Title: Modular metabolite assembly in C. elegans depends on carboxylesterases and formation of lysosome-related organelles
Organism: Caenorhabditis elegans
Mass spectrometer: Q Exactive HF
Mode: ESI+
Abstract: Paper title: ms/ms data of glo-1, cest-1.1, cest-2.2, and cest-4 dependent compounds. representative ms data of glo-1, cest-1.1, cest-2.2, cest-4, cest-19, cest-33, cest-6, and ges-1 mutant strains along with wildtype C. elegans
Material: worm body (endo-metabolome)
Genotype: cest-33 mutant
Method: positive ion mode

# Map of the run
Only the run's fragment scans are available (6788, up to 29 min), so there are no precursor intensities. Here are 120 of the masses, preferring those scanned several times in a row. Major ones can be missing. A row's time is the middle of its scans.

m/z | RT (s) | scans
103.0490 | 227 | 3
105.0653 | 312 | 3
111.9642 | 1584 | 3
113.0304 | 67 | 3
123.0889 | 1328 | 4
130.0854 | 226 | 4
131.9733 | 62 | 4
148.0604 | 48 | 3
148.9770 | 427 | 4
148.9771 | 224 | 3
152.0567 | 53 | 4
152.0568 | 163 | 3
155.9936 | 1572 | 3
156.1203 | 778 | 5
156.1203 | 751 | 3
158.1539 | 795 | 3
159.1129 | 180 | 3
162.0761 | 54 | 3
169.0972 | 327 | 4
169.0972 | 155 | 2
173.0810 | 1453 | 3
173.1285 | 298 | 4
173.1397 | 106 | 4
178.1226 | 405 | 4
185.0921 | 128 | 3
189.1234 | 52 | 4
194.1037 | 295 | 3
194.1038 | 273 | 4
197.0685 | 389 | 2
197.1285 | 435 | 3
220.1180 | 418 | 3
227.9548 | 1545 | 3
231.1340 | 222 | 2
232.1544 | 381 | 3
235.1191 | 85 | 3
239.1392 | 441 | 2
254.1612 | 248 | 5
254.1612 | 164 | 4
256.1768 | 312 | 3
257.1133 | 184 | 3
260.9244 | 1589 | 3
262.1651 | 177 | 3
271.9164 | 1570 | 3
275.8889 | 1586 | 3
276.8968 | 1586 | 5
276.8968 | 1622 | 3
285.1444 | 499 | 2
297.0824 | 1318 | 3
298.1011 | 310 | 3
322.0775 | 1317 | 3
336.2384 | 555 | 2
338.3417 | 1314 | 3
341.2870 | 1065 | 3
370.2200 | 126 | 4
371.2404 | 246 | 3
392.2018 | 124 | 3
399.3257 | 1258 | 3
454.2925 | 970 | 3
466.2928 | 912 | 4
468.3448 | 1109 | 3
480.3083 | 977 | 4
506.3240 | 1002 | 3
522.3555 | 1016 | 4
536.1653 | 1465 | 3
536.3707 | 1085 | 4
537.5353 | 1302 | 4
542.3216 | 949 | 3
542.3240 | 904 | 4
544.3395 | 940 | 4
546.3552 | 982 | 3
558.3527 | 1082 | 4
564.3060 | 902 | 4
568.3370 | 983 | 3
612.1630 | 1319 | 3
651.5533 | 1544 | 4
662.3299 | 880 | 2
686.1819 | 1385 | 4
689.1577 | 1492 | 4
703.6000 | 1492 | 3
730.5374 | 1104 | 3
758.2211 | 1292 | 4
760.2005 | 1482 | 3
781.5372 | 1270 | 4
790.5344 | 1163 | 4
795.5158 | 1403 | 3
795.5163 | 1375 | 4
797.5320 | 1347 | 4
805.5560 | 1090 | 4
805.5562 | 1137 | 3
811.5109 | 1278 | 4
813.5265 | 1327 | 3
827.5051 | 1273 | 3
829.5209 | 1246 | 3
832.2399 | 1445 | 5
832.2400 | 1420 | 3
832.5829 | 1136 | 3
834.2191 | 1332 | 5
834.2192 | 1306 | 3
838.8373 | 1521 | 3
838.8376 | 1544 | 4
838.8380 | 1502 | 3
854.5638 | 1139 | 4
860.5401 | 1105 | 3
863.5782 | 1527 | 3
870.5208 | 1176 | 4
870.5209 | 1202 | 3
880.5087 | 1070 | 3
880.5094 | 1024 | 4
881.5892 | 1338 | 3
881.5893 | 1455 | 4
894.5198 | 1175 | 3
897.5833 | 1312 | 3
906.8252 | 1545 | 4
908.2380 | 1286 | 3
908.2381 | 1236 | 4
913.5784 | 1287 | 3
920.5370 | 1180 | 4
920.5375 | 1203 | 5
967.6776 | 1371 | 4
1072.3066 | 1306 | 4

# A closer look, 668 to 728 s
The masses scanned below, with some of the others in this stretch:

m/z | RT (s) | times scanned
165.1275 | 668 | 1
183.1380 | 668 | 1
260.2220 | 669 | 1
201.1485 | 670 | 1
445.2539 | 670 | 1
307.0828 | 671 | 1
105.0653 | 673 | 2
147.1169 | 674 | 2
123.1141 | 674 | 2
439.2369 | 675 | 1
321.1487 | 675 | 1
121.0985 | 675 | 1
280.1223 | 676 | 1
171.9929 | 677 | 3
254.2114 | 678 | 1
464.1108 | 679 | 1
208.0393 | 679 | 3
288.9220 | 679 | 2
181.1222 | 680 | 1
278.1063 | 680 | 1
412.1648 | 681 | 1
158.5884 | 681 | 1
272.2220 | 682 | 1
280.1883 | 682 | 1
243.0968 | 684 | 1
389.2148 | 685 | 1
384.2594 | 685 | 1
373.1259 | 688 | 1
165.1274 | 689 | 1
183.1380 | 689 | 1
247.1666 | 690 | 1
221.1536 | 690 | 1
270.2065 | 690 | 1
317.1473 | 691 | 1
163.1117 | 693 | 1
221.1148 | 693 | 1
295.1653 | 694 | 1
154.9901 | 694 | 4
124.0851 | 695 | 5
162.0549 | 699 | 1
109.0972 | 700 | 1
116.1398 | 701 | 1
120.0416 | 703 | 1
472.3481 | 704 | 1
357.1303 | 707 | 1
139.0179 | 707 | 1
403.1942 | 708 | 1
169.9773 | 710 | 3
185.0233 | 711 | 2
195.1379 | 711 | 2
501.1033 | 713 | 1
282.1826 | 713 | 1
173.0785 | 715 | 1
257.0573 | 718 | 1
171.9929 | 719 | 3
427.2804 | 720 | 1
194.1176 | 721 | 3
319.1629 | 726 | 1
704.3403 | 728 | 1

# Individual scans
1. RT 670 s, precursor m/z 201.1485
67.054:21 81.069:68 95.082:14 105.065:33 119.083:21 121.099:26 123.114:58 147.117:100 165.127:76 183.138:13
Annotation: Composition C11H21O3+; not identified further. Another ion of the same compound would help confirm this.

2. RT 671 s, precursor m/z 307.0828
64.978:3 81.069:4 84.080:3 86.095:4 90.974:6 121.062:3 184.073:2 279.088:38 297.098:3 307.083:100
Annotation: Fragments with one fitting formula: 81.069 C6H9+.

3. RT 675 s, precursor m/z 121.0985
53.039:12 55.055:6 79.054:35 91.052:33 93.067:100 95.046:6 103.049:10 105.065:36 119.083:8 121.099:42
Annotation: Mass differences fit C2H4 to 93.067. Fragments with one fitting formula: 105.065 C3H9N2O2+.

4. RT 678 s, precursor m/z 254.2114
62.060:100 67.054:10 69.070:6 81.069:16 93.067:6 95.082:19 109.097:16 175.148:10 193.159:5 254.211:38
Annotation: NAE 13:2, C15H27NO2, [M+H]+; N-acylethanolamine by its class-specific fragments.
Fragment ions:
- m/z 62.060 C2H8NO+ (loss of C13H20O)
- m/z 67.054 C5H7+ (loss of C10H21NO2)
- m/z 69.070 C5H9+ (loss of C10H19NO2)
- m/z 81.069 C6H9+ (loss of C9H19NO2)
- m/z 254.211 precursor

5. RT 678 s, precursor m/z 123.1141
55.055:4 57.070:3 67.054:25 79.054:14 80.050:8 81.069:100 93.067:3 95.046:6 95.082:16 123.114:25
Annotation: Mass differences fit C2H4 to 95.082.

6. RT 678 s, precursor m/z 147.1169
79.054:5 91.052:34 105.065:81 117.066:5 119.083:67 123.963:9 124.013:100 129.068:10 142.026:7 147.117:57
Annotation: Ion formula probably C11H15+. A better scan would help confirm this. Some main peaks are unassigned, so the spectrum may be mixed.

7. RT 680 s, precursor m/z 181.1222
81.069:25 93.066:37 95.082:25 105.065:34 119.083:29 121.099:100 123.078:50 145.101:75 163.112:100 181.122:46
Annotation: Composition C11H17O2+; not identified further. Another ion of the same compound would help confirm this. Some main peaks are unassigned, so the spectrum may be mixed.

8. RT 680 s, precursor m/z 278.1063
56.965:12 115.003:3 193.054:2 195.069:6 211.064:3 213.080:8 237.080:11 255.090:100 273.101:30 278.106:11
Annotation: Probably not a sample metabolite as such: calcium adduct ion, CaC14H19N2Na+. Confidence 0.57.

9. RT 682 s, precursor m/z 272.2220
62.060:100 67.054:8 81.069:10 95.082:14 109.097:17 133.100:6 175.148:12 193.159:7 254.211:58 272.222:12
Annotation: Ion formula probably C15H30NO3+. Another ion of the same compound would help confirm this.

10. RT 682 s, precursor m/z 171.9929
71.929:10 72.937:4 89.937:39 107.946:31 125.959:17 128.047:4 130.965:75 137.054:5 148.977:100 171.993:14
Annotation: Likely inorganic or metal-containing ion. Confidence 0.80.

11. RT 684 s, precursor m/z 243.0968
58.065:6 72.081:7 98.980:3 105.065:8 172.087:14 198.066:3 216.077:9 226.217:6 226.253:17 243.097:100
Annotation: Fragments with one fitting formula: 105.065 C3H9N2O2+.

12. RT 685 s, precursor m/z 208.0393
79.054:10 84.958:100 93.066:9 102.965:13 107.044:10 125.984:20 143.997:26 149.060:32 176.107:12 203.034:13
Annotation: Likely inorganic or metal-containing ion. Confidence 0.80.

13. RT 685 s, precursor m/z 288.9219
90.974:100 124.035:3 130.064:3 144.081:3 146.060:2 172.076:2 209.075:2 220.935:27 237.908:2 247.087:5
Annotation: Likely inorganic or metal-containing ion. Confidence 0.80.

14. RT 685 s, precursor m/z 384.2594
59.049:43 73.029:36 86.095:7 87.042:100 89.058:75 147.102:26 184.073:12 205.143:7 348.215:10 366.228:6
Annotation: Ion formula probably C17H38NO8+. This spectrum alone may not be enough to confirm it. Some main peaks are unassigned, so the spectrum may be mixed.

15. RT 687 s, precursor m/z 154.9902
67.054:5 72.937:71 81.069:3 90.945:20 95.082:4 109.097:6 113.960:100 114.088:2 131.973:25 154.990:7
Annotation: Likely inorganic or metal-containing ion. Confidence 0.80.

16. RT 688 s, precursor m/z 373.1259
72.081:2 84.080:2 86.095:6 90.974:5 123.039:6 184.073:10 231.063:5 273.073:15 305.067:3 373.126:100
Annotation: Unassigned.

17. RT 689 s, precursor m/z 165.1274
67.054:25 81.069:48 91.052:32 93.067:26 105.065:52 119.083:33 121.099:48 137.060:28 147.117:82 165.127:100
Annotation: Composition C11H17O+; not identified further. Another ion of the same compound would help confirm this. Some main peaks are unassigned, so the spectrum may be mixed.

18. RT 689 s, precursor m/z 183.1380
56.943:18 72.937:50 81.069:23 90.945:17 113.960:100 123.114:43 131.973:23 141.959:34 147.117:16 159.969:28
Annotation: Composition C11H19O2+; not identified further. A better scan would help confirm this. Some main peaks are unassigned, so the spectrum may be mixed.

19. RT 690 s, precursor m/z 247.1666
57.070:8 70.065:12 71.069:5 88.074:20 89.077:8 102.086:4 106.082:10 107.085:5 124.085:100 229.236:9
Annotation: Ion formula probably C12H19N6+. This spectrum alone may not be enough to confirm it. Confidence 0.77.
Fragment ions:
- m/z 57.070 C4H9+ (loss of C8H10N6)
- m/z 70.065 C4H8N+ (loss of C8H11N5)
- m/z 124.085 C6H10N3+ (loss of C6H9N3)

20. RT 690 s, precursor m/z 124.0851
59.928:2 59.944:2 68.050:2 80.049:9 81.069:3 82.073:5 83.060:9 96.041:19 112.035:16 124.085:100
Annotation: Fragments with one fitting formula: 83.060 C4H7N2+, 81.069 C6H9+.

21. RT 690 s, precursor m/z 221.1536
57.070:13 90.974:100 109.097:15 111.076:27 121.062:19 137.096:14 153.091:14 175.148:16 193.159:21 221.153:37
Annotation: Ion formula probably C14H21O2+. This spectrum alone may not be enough to confirm it. Some main peaks are unassigned, so the spectrum may be mixed.

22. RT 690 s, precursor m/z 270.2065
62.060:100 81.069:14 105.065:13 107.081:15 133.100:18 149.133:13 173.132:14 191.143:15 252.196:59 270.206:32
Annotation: Ion formula probably C15H28NO3+. This spectrum alone may not be enough to confirm it.

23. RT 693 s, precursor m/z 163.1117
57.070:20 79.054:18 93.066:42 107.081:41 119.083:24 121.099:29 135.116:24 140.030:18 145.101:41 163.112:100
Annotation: Composition C11H15O+; not identified further. A better scan would help confirm this.

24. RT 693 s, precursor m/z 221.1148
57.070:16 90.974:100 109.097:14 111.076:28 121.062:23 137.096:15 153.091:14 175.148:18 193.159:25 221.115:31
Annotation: Composition C11H18NaO3+; not identified further. Another ion of the same compound would help confirm this.

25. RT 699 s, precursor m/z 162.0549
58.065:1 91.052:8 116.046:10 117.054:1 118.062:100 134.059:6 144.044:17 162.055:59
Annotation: Ion formula probably C9H8NO2+. Another ion of the same compound would help confirm this.

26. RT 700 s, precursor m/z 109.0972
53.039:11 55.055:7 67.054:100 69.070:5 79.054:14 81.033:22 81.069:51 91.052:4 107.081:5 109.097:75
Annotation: Fragments with one fitting formula: 107.081 C3H11N2O2+.

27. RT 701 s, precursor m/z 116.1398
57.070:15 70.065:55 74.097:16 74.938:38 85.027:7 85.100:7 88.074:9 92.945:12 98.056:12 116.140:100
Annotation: No confident match or formula.

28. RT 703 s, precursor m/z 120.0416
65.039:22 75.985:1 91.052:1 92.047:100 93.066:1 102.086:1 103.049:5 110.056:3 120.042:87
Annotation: Ion formula probably C5H7NNaO+. Confidence 0.55.
Fragment ions:
- m/z 65.039 C5H5+ (loss of H2NNaO)
- m/z 92.047 C4H7NNa+ (loss of CO)
- m/z 120.042 precursor

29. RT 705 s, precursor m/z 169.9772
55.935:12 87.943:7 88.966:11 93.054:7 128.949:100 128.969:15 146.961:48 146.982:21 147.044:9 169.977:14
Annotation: Likely inorganic or metal-containing ion. Confidence 0.80.

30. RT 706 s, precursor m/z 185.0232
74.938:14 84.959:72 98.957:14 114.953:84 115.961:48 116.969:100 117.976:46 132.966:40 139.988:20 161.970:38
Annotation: Likely inorganic or metal-containing ion. Confidence 0.80.

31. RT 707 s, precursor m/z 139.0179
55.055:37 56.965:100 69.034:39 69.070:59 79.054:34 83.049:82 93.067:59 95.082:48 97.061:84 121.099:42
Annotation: Unassigned.

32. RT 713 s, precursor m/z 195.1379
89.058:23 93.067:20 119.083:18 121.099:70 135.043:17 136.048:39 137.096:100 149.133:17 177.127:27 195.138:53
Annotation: Composition C12H19O2+; not identified further. A better scan would help confirm this.

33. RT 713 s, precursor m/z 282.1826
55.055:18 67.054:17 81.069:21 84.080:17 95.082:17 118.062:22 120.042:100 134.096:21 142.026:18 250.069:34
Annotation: Fragments with one fitting formula: 134.096 C9H12N+, 81.069 C6H9+.

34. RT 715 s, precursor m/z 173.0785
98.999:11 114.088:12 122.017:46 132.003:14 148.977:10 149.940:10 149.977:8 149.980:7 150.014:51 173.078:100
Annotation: Ion formula probably C6H14NaO4+. This spectrum alone may not be enough to confirm it. Some main peaks are unassigned, so the spectrum may be mixed.

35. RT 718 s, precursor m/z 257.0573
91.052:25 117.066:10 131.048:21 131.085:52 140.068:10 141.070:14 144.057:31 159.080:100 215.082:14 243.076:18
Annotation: Mass differences fit H3PO4 to 159.080. Fragments with one fitting formula: 131.085 C10H11+.

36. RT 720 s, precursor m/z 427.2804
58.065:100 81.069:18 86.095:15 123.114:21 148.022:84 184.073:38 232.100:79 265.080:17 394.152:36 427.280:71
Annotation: Fragments with one fitting formula: 81.069 C6H9+.

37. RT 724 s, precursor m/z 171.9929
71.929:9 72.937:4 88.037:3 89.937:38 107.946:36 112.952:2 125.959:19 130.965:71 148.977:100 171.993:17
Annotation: Likely inorganic or metal-containing ion. Confidence 0.80.

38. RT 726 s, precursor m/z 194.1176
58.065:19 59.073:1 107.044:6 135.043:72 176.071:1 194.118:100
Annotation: Tentatively (4-carboxyphenyl)methyl-trimethylazanium, C[N+](C)(C)Cc1ccc(C(=O)O)cc1 (C11H16NO2, [M]+). Confidence 0.58.
Fragment ions:
- m/z 58.065 C3H8N+ (loss of C8H8O2)
- m/z 135.043 C8H7O2+ (loss of C3H9N)
- m/z 194.118 precursor
Possible structures for C11H16NO2 [M]+ (probability):
- 58% (4-carboxyphenyl)methyl-trimethylazanium, C[N+](C)(C)Cc1ccc(C(=O)O)cc1
- 6% (3-carboxyphenyl)methyl-trimethylazanium, C[N+](C)(C)Cc1cccc(C(=O)O)c1
- 36% something else

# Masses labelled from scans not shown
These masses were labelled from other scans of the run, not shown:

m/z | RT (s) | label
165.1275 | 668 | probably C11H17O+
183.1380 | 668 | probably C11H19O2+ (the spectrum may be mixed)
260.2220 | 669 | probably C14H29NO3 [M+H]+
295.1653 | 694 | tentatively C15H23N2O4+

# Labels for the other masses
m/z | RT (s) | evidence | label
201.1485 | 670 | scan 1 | probably C11H21O3+
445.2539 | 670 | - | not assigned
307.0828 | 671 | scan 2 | not assigned
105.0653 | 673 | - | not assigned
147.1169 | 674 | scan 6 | tentatively C11H15+ (the spectrum may be mixed)
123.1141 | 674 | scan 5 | not assigned
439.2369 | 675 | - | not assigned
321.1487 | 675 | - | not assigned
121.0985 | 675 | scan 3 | not assigned
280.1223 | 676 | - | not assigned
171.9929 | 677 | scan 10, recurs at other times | probably an inorganic or metal-containing ion (perhaps background, or a peak's tail)
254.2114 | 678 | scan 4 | NAE 13:2, C15H27NO2 [M+H]+
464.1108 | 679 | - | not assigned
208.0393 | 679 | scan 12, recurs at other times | probably an inorganic or metal-containing ion (perhaps background, or a peak's tail)
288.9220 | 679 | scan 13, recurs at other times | probably an inorganic or metal-containing ion (perhaps background, or a peak's tail)
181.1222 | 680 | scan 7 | probably C11H17O2+ (the spectrum may be mixed)
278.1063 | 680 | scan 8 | probably a calcium adduct ion
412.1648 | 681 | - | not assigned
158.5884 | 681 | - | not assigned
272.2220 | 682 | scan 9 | tentatively C15H30NO3+
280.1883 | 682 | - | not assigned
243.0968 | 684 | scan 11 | not assigned
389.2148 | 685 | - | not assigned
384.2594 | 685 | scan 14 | tentatively C17H38NO8+ (the spectrum may be mixed)
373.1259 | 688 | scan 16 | not assigned
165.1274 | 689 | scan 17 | probably C11H17O+ (the spectrum may be mixed)
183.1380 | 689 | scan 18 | probably C11H19O2+ (the spectrum may be mixed)
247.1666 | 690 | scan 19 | tentatively C12H19N6+
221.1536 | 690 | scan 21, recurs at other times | tentatively C14H21O2+ (the spectrum may be mixed) (perhaps background, or a peak's tail)
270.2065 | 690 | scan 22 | tentatively C15H28NO3+
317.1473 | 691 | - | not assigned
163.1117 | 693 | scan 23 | probably C11H15O+
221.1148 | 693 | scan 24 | probably C11H18NaO3+
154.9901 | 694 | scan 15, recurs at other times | probably an inorganic or metal-containing ion (perhaps background, or a peak's tail)
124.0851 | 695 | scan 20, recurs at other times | not assigned (perhaps background, or a peak's tail)
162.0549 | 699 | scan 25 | tentatively C9H8NO2+
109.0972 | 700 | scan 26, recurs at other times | not assigned (perhaps background, or a peak's tail)
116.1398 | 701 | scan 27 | not assigned
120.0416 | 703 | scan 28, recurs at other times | tentatively C5H7NNaO+ (perhaps background, or a peak's tail)
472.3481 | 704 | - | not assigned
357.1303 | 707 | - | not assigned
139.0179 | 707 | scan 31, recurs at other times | not assigned (perhaps background, or a peak's tail)
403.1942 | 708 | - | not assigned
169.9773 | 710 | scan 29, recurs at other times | probably an inorganic or metal-containing ion (perhaps background, or a peak's tail)
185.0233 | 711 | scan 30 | probably an inorganic or metal-containing ion
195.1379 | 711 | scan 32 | probably C12H19O2+
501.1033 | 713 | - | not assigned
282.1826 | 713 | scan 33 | not assigned
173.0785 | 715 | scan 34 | tentatively C6H14NaO4+ (the spectrum may be mixed)
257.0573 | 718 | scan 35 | not assigned
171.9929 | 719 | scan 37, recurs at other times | probably an inorganic or metal-containing ion (perhaps background, or a peak's tail)
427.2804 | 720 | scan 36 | not assigned
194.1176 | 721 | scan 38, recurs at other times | tentatively (4-carboxyphenyl)methyl-trimethylazanium, C11H16NO2 [M]+, usually a lab contaminant (perhaps background, or a peak's tail)
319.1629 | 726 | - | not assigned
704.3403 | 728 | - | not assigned